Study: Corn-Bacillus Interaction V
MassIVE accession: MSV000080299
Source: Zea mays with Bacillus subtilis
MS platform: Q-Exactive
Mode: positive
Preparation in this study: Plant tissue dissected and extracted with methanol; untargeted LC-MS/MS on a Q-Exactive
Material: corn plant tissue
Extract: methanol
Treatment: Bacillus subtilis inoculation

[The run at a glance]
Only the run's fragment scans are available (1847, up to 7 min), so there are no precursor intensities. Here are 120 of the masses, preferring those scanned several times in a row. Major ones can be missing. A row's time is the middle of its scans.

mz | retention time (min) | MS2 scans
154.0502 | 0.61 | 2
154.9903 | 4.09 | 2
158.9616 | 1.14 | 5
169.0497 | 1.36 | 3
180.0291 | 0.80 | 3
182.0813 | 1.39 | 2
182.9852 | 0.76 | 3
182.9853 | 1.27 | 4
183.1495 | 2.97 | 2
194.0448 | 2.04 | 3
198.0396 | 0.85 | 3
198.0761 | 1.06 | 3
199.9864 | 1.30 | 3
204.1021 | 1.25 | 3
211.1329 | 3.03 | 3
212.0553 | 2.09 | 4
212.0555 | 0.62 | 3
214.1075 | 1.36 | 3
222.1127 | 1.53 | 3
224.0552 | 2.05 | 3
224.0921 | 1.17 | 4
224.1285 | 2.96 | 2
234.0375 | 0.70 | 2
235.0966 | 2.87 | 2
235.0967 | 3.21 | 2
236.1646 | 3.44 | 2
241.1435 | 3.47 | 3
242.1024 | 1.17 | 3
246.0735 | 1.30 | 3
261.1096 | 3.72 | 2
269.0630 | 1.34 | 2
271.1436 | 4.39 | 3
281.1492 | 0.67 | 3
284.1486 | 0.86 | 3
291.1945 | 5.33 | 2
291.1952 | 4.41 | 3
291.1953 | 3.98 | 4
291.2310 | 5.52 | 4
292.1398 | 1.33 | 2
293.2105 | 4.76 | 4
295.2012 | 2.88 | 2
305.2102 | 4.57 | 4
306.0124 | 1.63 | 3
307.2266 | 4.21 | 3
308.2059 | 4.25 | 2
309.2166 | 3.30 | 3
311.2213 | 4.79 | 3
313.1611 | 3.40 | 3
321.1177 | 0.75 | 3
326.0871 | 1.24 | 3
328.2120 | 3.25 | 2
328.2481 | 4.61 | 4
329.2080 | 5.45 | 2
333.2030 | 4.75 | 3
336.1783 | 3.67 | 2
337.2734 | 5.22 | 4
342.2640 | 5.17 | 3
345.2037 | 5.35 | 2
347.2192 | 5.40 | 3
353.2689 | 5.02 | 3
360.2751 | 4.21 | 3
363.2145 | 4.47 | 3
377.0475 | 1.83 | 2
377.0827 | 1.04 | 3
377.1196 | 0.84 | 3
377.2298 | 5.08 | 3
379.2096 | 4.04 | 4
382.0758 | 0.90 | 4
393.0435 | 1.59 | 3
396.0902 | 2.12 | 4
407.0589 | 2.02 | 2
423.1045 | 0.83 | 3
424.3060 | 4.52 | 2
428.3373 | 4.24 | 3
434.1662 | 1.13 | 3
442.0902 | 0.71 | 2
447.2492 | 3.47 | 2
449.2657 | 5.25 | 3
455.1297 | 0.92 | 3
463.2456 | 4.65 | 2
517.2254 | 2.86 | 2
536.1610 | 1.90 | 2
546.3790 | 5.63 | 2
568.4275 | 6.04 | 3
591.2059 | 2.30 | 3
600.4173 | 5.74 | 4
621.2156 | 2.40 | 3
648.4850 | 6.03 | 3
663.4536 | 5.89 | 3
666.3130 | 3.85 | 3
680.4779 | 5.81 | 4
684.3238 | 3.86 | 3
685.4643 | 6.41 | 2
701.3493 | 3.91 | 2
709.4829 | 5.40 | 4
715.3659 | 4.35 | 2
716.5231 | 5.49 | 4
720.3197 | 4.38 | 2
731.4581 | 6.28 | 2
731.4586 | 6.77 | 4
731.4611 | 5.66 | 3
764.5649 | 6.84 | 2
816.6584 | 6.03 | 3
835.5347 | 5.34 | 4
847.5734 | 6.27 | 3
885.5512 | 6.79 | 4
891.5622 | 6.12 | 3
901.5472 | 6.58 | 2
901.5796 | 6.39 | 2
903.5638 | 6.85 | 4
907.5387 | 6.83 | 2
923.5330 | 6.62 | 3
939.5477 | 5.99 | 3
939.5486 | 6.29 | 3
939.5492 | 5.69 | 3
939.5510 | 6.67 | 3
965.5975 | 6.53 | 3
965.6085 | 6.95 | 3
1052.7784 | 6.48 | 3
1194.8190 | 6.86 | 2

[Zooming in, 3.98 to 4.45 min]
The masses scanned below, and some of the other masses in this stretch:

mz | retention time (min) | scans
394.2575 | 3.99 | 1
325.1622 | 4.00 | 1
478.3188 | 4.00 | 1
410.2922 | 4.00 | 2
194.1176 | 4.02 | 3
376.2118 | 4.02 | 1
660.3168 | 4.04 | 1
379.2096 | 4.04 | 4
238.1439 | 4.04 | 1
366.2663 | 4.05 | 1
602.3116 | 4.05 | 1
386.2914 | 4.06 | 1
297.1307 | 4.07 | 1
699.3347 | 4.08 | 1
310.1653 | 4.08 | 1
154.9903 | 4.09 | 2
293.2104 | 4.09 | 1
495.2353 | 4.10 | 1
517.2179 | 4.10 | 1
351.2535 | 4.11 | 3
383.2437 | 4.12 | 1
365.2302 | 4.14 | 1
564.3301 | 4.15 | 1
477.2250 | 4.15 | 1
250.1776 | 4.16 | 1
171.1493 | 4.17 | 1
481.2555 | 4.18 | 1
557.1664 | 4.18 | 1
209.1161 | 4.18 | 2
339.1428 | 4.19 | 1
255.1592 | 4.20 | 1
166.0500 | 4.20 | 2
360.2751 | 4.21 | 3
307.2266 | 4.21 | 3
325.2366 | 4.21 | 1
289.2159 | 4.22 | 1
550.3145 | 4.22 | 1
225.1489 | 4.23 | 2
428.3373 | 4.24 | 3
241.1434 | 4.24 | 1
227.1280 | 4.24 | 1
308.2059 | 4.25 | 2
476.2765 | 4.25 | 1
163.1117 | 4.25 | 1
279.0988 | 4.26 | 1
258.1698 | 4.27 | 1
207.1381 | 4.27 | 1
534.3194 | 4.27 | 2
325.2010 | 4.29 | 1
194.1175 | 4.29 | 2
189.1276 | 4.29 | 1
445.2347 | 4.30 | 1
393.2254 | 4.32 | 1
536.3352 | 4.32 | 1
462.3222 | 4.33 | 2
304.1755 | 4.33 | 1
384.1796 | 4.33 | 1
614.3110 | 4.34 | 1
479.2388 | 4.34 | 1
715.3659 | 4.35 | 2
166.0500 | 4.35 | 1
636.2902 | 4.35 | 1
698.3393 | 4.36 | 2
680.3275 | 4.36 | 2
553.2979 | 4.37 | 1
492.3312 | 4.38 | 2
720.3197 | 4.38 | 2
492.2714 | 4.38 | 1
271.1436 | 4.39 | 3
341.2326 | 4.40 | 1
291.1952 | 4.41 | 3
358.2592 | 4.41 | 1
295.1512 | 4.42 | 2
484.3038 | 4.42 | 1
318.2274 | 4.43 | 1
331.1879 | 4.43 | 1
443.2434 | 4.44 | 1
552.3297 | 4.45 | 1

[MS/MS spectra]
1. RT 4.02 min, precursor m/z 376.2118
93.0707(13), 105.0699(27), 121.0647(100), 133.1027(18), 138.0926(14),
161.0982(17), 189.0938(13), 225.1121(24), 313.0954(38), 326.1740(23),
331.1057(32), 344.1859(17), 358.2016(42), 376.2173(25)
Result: Best ion formula, uncertain: C19H31NNaO5+. Another ion of the same compound would help confirm this.

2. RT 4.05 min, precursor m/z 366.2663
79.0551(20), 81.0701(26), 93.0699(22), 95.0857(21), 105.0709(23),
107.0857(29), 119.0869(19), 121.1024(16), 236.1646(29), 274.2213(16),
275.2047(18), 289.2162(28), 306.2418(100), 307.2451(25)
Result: Ion formula C21H36NO4+; adduct and structure open. Confidence 1.00.
Peak assignments: 79.0551 = C6H7+; 81.0701 = C6H9+; 93.0699 = C7H9+; 95.0857 = C7H11+; 105.0709 = C8H9+; 107.0857 = C8H11+; 236.1646 = C14H22NO2+; 289.2162 = C19H29O2+; 306.2418 = C19H32NO2+

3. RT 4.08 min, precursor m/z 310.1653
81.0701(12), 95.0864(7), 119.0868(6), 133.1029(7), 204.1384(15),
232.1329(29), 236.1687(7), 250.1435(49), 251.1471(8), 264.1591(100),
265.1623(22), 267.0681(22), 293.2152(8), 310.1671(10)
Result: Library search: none. Ranked ion formulas (unconfirmed): C16H24NO5+, score 0.92. If right, neutral C16H23NO5, [M+H]+. Assuming C16H24NO5+: peaks explained: 264.1591 C15H22NO3+, 250.1435 C14H20NO3+, 232.1329 C14H18NO2+, 204.1384 C13H18NO+, 95.0864 C7H11+, 81.0701 C6H9+. Neutral losses: CH2O2 to 264.1591, C2H4O2 to 250.1435.

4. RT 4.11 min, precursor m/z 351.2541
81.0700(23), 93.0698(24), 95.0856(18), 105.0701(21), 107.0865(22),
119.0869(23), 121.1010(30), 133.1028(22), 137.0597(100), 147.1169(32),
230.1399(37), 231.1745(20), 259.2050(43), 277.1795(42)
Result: A weak lead: MG 18:4, C21H34O4, [M+H]+. Confidence 0.52.
Peak assignments: 81.0700 = C6H9+; 93.0698 = C7H9+; 95.0856 = C7H11+; 105.0701 = C8H9+; 107.0865 = C8H11+; 121.1010 = C9H13+; 137.0597 = C8H9O2+; 147.1169 = C11H15+; 231.1745 = C16H23O+; 259.2050 = C18H27O+; 277.1795 = C17H25O3+

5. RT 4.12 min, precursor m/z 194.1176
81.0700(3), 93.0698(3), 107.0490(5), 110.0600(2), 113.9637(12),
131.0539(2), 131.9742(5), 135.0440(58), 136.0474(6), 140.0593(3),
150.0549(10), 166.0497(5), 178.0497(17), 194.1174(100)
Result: Likely formula C11H15NO2 ([M+H]+, ion C11H16NO2+). Confidence 0.73.
Peak assignments: 81.0700 = C6H9+; 93.0698 = C7H9+; 107.0490 = C7H7O+; 135.0440 = C8H7O2+; 150.0549 = C8H8NO2+; 194.1174 = C11H16NO2+ precursor

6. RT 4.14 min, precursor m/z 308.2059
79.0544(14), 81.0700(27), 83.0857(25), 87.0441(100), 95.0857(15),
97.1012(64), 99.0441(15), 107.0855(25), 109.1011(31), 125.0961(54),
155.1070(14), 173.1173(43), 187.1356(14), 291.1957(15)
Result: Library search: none. Ranked ion formulas (unconfirmed): C14H30NO6+, score 0.47. By mass alone: 109.1011 C8H13+, 107.0855 C8H11+, 97.1012 C7H13+, 95.0857 C7H11+, 87.0441 C4H7O2+, 83.0857 C6H11+, 81.0700 C6H9+, 79.0544 C6H7+.

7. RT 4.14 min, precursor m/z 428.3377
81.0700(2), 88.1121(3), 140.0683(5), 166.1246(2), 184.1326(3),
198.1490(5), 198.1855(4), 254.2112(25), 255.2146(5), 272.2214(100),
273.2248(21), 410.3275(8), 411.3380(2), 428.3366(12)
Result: Best ion formula, uncertain: C24H46NO5+. This scan alone may not settle the call. Confidence 0.84.
Peak assignments: 198.1490 = C11H20NO2+; 254.2112 = C15H28NO2+; 272.2214 = C15H30NO3+; 410.3275 = C24H44NO4+; 428.3366 = C24H46NO5+ precursor

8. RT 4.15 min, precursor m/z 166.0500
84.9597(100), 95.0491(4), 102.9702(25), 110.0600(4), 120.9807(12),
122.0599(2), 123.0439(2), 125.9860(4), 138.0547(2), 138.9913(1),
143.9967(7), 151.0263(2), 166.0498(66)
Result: Reads as calcium adduct ion (CaC2H12N3O3+). Confidence 0.59.

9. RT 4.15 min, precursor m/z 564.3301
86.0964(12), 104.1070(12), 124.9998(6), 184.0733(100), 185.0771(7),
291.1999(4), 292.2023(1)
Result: Best ion formula, uncertain: C27H51NO9P+. Confidence 0.81. Likely class: Glycerophospholipids.
Peak assignments: 86.0964 = C5H12N+; 104.1070 = C5H14NO+; 124.9998 = C2H6O4P+; 184.0733 = C5H15NO4P+

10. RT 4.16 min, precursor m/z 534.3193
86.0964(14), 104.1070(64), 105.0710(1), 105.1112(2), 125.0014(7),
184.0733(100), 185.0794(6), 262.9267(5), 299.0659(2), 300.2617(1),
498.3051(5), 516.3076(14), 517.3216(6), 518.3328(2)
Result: Likely the lipid PC 18:2 (C26H48NO8P, [M+H]+). Confidence 0.87.
Peak assignments: 86.0964 = C5H12N+; 104.1070 = C5H14NO+; 184.0733 = C5H15NO4P+; 516.3076 = C26H47NO7P+

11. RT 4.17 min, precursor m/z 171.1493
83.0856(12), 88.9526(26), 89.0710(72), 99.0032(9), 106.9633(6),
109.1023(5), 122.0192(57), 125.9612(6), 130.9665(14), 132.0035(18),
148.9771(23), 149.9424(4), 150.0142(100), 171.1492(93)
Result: Best ion formula, uncertain: C9H19N2O+. Possibly formed in the source. Some main peaks are unassigned, so the spectrum may be mixed.

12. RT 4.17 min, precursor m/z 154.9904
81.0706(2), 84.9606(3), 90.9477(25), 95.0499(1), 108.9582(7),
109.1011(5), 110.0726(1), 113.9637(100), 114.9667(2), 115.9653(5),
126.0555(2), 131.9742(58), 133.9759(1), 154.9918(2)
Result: Reads as inorganic or metal-containing ion. Confidence 0.80.

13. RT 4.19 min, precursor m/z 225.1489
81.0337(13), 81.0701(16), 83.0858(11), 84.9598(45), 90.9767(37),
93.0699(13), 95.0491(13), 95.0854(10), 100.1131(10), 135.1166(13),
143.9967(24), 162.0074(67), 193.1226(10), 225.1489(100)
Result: Likely formula C13H20O3 ([M+H]+, ion C13H21O3+).

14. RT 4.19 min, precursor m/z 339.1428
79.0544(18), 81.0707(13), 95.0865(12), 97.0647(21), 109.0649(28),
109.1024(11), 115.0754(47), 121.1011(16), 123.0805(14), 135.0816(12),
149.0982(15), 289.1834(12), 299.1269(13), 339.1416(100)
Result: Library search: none. No formula scored well. By mass alone: 121.1011 C9H13+, 95.0865 C7H11+, 81.0707 C6H9+, 79.0544 C6H7+.

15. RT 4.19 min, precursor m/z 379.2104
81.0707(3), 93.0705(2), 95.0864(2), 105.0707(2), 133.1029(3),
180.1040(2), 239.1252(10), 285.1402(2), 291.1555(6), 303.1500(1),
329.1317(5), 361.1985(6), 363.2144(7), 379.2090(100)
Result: Best ion formula, uncertain: C19H32NaO6+. Another ion of the same compound would help confirm this. Confidence 0.56.
Peak assignments: 81.0707 = C6H9+; 93.0705 = C7H9+; 95.0864 = C7H11+; 105.0707 = C8H9+; 239.1252 = C11H20NaO4+; 291.1555 = C15H24NaO4+; 361.1985 = C19H30NaO5+; 379.2090 = C19H32NaO6+ precursor

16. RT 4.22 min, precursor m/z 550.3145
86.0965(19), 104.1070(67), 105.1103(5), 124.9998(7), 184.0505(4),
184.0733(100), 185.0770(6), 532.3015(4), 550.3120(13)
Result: Ion formula C26H49NO9P+; adduct and structure open. Confidence 0.93.
Peak assignments: 86.0965 = C5H12N+; 104.1070 = C5H14NO+; 124.9998 = C2H6O4P+; 184.0733 = C5H15NO4P+; 532.3015 = C26H47NO8P+; 550.3120 = C26H49NO9P+ precursor

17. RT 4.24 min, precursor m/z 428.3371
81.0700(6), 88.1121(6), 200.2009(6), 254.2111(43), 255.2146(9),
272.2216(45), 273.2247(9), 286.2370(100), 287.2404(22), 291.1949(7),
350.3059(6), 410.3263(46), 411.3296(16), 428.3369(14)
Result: Best ion formula, uncertain: C24H46NO5+. Confidence 0.88.
Peak assignments: 81.0700 = C6H9+; 88.1121 = C5H14N+; 200.2009 = C12H26NO+; 254.2111 = C15H28NO2+; 272.2216 = C15H30NO3+; 286.2370 = C16H32NO3+; 350.3059 = C22H40NO2+; 410.3263 = C24H44NO4+; 428.3369 = C24H46NO5+ precursor

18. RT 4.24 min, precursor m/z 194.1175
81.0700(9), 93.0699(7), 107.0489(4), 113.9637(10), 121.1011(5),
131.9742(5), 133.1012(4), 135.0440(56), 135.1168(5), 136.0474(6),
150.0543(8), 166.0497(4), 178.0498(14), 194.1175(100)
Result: Likely formula C11H15NO2 ([M+H]+, ion C11H16NO2+). Confidence 0.71.
Peak assignments: 81.0700 = C6H9+; 93.0699 = C7H9+; 107.0489 = C7H7O+; 121.1011 = C9H13+; 133.1012 = C10H13+; 135.0440 = C8H7O2+; 135.1168 = C10H15+; 150.0543 = C8H8NO2+; 194.1175 = C11H16NO2+ precursor

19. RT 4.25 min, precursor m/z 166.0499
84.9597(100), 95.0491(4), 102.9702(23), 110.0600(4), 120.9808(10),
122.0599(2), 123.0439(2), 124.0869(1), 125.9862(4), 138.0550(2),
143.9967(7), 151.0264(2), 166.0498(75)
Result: Reads as calcium adduct ion (CaC2H12N3O3+). Confidence 0.59.

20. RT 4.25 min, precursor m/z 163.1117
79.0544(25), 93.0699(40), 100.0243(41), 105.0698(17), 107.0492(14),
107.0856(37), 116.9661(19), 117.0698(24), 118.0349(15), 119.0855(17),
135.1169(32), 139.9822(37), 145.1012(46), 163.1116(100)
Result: Ion formula C11H15O+; adduct and structure open. Confidence 0.98.
Peak assignments: 79.0544 = C6H7+; 93.0699 = C7H9+; 105.0698 = C8H9+; 107.0492 = C7H7O+; 107.0856 = C8H11+; 117.0698 = C9H9+; 119.0855 = C9H11+; 135.1169 = C10H15+; 145.1012 = C11H13+; 163.1116 = C11H15O+ precursor

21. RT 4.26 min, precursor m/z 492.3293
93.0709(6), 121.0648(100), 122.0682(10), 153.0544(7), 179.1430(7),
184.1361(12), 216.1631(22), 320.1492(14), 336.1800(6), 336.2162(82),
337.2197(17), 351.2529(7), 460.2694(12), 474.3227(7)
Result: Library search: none. No formula scored well. By mass alone: 93.0709 C7H9+.

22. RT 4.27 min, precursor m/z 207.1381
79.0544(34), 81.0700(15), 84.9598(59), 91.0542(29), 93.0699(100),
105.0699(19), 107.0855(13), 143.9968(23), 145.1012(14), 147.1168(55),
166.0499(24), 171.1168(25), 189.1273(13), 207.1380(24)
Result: Elutes with scan 13, and the two masses fit one molecule, C13H20O3, as [M+H]+ there and [M+H-H2O]+ here. The ion is then C13H19O2+.
Peak assignments: 79.0544 = C6H7+; 81.0700 = C6H9+; 91.0542 = C7H7+; 93.0699 = C7H9+; 105.0699 = C8H9+; 107.0855 = C8H11+; 145.1012 = C11H13+; 147.1168 = C11H15+; 171.1168 = C13H15+; 189.1273 = C13H17O+; 207.1380 = C13H19O2+ precursor

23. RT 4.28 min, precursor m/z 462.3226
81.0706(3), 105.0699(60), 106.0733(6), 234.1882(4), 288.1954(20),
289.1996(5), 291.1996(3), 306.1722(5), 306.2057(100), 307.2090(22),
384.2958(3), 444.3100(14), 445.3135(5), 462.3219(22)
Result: Best ion formula, uncertain: C27H44NO5+. This scan alone may not settle the call. Confidence 0.68.
Peak assignments: 105.0699 = C8H9+; 288.1954 = C18H26NO2+; 306.2057 = C18H28NO3+; 444.3100 = C27H42NO4+; 462.3219 = C27H44NO5+ precursor

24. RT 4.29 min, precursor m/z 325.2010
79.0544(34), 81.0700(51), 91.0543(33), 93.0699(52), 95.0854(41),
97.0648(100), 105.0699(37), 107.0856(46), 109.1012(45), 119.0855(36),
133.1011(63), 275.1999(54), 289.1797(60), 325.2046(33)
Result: Ion formula C18H29O5+; adduct and structure open. Confidence 0.96.
Peak assignments: 79.0544 = C6H7+; 81.0700 = C6H9+; 91.0543 = C7H7+; 93.0699 = C7H9+; 95.0854 = C7H11+; 97.0648 = C6H9O+; 105.0699 = C8H9+; 107.0856 = C8H11+; 109.1012 = C8H13+; 119.0855 = C9H11+; 133.1011 = C10H13+; 289.1797 = C18H25O3+; 325.2046 = C18H29O5+ precursor

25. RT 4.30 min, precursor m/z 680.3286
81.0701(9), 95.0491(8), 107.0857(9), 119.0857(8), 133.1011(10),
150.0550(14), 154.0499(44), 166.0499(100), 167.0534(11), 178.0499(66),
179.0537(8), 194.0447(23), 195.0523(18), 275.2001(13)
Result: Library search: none. No formula scored well. By mass alone: 133.1011 C10H13+, 119.0857 C9H11+, 107.0857 C8H11+, 81.0701 C6H9+.

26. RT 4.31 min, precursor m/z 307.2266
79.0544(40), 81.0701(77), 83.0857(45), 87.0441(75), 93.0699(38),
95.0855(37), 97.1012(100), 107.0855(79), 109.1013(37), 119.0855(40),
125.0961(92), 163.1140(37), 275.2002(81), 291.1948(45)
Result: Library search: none. No formula scored well. Neutral losses: CH4O to 275.2002. By mass alone: 119.0855 C9H11+, 109.1013 C8H13+, 107.0855 C8H11+, 97.1012 C7H13+, 95.0855 C7H11+, 93.0699 C7H9+, 87.0441 C4H7O2+, 83.0857 C6H11+, 81.0701 C6H9+, 79.0544 C6H7+.

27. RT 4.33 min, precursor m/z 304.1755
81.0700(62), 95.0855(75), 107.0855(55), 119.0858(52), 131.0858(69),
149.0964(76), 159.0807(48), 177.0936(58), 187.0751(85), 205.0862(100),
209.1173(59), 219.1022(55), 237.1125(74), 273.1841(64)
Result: Likely formula C14H22O6 ([M+NH4]+, ion C14H26NO6+). Confidence 0.99.
Peak assignments: 81.0700 = C6H9+; 95.0855 = C7H11+; 107.0855 = C8H11+; 119.0858 = C9H11+; 131.0858 = C10H11+; 149.0964 = C10H13O+; 159.0807 = C11H11O+; 187.0751 = C12H11O2+; 205.0862 = C12H13O3+; 209.1173 = C12H17O3+; 219.1022 = C13H15O3+; 237.1125 = C13H17O4+

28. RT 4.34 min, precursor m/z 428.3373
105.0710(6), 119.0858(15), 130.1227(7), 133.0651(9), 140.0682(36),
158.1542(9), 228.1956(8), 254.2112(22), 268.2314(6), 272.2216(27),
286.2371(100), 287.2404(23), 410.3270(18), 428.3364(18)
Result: Best ion formula, uncertain: C24H46NO5+. Confidence 0.51.
Peak assignments: 119.0858 = C9H11+; 130.1227 = C7H16NO+; 133.0651 = C9H9O+; 158.1542 = C9H20NO+; 228.1956 = C13H26NO2+; 254.2112 = C15H28NO2+; 272.2216 = C15H30NO3+; 286.2371 = C16H32NO3+; 410.3270 = C24H44NO4+; 428.3364 = C24H46NO5+ precursor

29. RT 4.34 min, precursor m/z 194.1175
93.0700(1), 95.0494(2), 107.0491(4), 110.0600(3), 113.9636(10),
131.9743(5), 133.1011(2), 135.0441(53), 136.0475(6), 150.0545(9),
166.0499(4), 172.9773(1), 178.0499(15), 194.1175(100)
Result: Likely formula C11H15NO2 ([M+H]+, ion C11H16NO2+). Confidence 0.73.
Peak assignments: 107.0491 = C7H7O+; 110.0600 = C6H8NO+; 135.0441 = C8H7O2+; 150.0545 = C8H8NO2+; 194.1175 = C11H16NO2+ precursor

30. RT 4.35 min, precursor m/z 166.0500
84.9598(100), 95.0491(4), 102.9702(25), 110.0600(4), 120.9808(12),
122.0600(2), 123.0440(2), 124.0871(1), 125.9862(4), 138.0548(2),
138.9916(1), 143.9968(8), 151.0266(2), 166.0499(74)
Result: Reads as calcium adduct ion (CaC2H12N3O3+). Confidence 0.59.

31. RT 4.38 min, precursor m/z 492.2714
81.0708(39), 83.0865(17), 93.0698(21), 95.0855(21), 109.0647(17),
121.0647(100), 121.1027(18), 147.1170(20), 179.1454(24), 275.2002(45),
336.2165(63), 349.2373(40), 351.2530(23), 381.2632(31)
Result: Best ion formula, uncertain: C23H43NO8P+. This scan alone may not settle the call. Confidence 0.59.
Peak assignments: 81.0708 = C6H9+; 83.0865 = C6H11+; 93.0698 = C7H9+; 95.0855 = C7H11+; 109.0647 = C7H9O+; 121.0647 = C8H9O+; 147.1170 = C11H15+; 275.2002 = C18H27O2+; 336.2165 = C19H30NO4+; 349.2373 = C21H33O4+; 351.2530 = C21H35O4+; 381.2632 = C22H37O5+

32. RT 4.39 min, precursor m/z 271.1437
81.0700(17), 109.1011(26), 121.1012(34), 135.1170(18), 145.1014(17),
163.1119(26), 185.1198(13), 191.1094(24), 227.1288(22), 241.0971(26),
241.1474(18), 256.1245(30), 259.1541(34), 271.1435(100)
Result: Likely formula C16H18N2O2 ([M+H]+, ion C16H19N2O2+). This scan alone may not settle the call. Confidence 0.84.
Peak assignments: 81.0700 = C6H9+; 109.1011 = C8H13+; 121.1012 = C9H13+; 135.1170 = C10H15+; 145.1014 = C11H13+; 163.1119 = C11H15O+; 185.1198 = C13H15N+•; 241.0971 = C14H13N2O2+; 271.1435 = C16H19N2O2+ precursor

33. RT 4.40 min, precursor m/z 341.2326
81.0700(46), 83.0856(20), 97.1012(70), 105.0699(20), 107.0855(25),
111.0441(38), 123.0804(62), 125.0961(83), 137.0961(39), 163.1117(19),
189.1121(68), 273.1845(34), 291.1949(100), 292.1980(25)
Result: Ion formula C19H33O5+; adduct and structure open. Confidence 0.99.
Peak assignments: 81.0700 = C6H9+; 83.0856 = C6H11+; 97.1012 = C7H13+; 105.0699 = C8H9+; 107.0855 = C8H11+; 111.0441 = C6H7O2+; 123.0804 = C8H11O+; 125.0961 = C8H13O+; 137.0961 = C9H13O+; 163.1117 = C11H15O+; 189.1121 = C9H17O4+; 273.1845 = C18H25O2+; 291.1949 = C18H27O3+

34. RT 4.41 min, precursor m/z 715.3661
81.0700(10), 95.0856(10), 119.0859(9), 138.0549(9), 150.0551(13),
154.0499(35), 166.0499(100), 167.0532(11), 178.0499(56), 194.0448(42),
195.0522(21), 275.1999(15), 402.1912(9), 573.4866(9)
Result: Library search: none. No formula scored well. By mass alone: 119.0859 C9H11+, 95.0856 C7H11+, 81.0700 C6H9+.

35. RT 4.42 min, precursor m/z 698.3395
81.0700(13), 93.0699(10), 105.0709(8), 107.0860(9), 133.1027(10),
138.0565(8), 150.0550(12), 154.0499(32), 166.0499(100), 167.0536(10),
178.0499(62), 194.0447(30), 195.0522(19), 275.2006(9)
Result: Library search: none. No formula scored well. By mass alone: 107.0860 C8H11+, 93.0699 C7H9+, 81.0700 C6H9+.

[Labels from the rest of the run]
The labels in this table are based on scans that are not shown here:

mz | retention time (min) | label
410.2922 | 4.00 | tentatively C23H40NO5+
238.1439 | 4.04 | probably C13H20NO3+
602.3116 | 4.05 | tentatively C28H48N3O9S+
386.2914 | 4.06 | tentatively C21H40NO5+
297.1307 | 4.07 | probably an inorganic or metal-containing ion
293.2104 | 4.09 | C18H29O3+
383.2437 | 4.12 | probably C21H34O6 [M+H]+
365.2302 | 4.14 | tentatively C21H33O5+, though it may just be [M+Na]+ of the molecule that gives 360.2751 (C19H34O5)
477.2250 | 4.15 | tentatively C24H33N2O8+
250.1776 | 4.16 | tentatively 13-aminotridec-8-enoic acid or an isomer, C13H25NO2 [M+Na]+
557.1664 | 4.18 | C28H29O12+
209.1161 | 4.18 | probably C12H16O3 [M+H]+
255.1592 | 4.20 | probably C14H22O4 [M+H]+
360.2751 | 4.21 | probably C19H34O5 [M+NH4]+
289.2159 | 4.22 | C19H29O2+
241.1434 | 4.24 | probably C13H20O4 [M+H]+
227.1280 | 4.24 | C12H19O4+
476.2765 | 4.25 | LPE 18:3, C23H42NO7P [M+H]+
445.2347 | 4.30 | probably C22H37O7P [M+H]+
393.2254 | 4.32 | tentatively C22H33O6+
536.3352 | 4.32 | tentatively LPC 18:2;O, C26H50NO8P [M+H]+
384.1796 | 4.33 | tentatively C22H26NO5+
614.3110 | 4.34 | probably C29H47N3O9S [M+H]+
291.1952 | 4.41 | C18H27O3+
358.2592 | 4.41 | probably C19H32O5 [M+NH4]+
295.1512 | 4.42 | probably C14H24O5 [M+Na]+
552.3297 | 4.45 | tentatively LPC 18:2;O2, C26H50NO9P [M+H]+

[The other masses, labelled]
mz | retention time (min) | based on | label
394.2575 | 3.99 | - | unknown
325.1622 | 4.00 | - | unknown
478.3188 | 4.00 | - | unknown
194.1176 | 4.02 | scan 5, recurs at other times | probably C11H15NO2 [M+H]+ (perhaps background, or a peak's tail)
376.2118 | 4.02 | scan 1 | tentatively C19H31NNaO5+
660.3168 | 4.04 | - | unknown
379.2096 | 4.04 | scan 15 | tentatively C19H32NaO6+
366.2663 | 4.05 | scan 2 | C21H36NO4+
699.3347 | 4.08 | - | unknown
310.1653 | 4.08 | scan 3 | unknown
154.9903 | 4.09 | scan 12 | probably an inorganic or metal-containing ion
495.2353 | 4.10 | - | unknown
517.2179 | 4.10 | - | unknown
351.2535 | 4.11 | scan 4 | tentatively MG 18:4, C21H34O4 [M+H]+
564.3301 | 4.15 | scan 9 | tentatively C27H51NO9P+
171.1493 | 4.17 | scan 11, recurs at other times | tentatively C9H19N2O+ (the spectrum may be mixed) (perhaps background, or a peak's tail)
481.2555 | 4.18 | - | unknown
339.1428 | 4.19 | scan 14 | unknown
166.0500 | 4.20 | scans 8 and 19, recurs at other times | probably a calcium adduct ion (perhaps background, or a peak's tail)
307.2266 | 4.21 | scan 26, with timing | probably [M+H-2H2O]+ of the molecule that gives 360.2751 (C19H34O5)
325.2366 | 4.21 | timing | probably [M+H-H2O]+ of the molecule that gives 360.2751 (C19H34O5)
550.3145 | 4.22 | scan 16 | C26H49NO9P+
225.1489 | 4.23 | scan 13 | probably C13H20O3 [M+H]+
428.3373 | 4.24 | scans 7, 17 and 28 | tentatively C24H46NO5+
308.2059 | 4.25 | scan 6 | unknown
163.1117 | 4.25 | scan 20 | C11H15O+
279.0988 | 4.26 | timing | probably [M+K]+ of the molecule that gives 241.1434 (C13H20O4)
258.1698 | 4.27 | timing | probably [M+NH4]+ of the molecule that gives 241.1434 (C13H20O4)
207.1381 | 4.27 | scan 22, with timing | probably [M+H-H2O]+ of the molecule that gives 225.1489 (C13H20O3)
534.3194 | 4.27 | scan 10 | likely PC 18:2, C26H48NO8P [M+H]+
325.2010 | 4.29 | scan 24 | C18H29O5+
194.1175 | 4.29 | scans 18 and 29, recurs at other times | probably C11H15NO2 [M+H]+ (perhaps background, or a peak's tail)
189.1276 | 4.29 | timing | probably [M+H-2H2O]+ of the molecule that gives 225.1489 (C13H20O3)
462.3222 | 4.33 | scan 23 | tentatively C27H44NO5+
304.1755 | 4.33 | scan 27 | probably C14H22O6 [M+NH4]+
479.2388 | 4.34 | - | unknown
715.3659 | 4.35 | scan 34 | unknown
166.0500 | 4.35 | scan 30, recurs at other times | probably a calcium adduct ion (perhaps background, or a peak's tail)
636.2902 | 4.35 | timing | probably [M+Na]+ of the molecule that gives 614.3110 (C29H47N3O9S)
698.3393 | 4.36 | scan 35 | unknown
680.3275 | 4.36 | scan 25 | unknown
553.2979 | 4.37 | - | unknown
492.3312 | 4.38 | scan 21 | unknown
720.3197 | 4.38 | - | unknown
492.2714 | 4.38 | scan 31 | tentatively C23H43NO8P+
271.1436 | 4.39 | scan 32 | probably C16H18N2O2 [M+H]+
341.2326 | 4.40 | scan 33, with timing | probably [M+H]+ of the molecule that gives 358.2592 (C19H32O5)
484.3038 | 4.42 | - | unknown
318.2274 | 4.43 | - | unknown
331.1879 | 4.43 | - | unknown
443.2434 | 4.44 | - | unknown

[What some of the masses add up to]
- At 4.21 min, 3 masses probably come from one molecule, C19H34O5: 360.2751 [M+NH4]+, 325.2366 [M+H-H2O]+ and 307.2266 [M+H-2H2O]+.
- At 4.23 min, 3 masses probably come from one molecule, C13H20O3: 225.1489 [M+H]+, 207.1381 [M+H-H2O]+ and 189.1276 [M+H-2H2O]+.
- At 4.24 min, 3 masses probably come from one molecule, C13H20O4: 241.1434 [M+H]+, 258.1698 [M+NH4]+ and 279.0988 [M+K]+.
- At 4.34 min, 2 masses probably come from one molecule, C29H47N3O9S: 614.3110 [M+H]+ and 636.2902 [M+Na]+.
- At 4.41 min, 2 masses probably come from one molecule, C19H32O5: 358.2592 [M+NH4]+ and 341.2326 [M+H]+.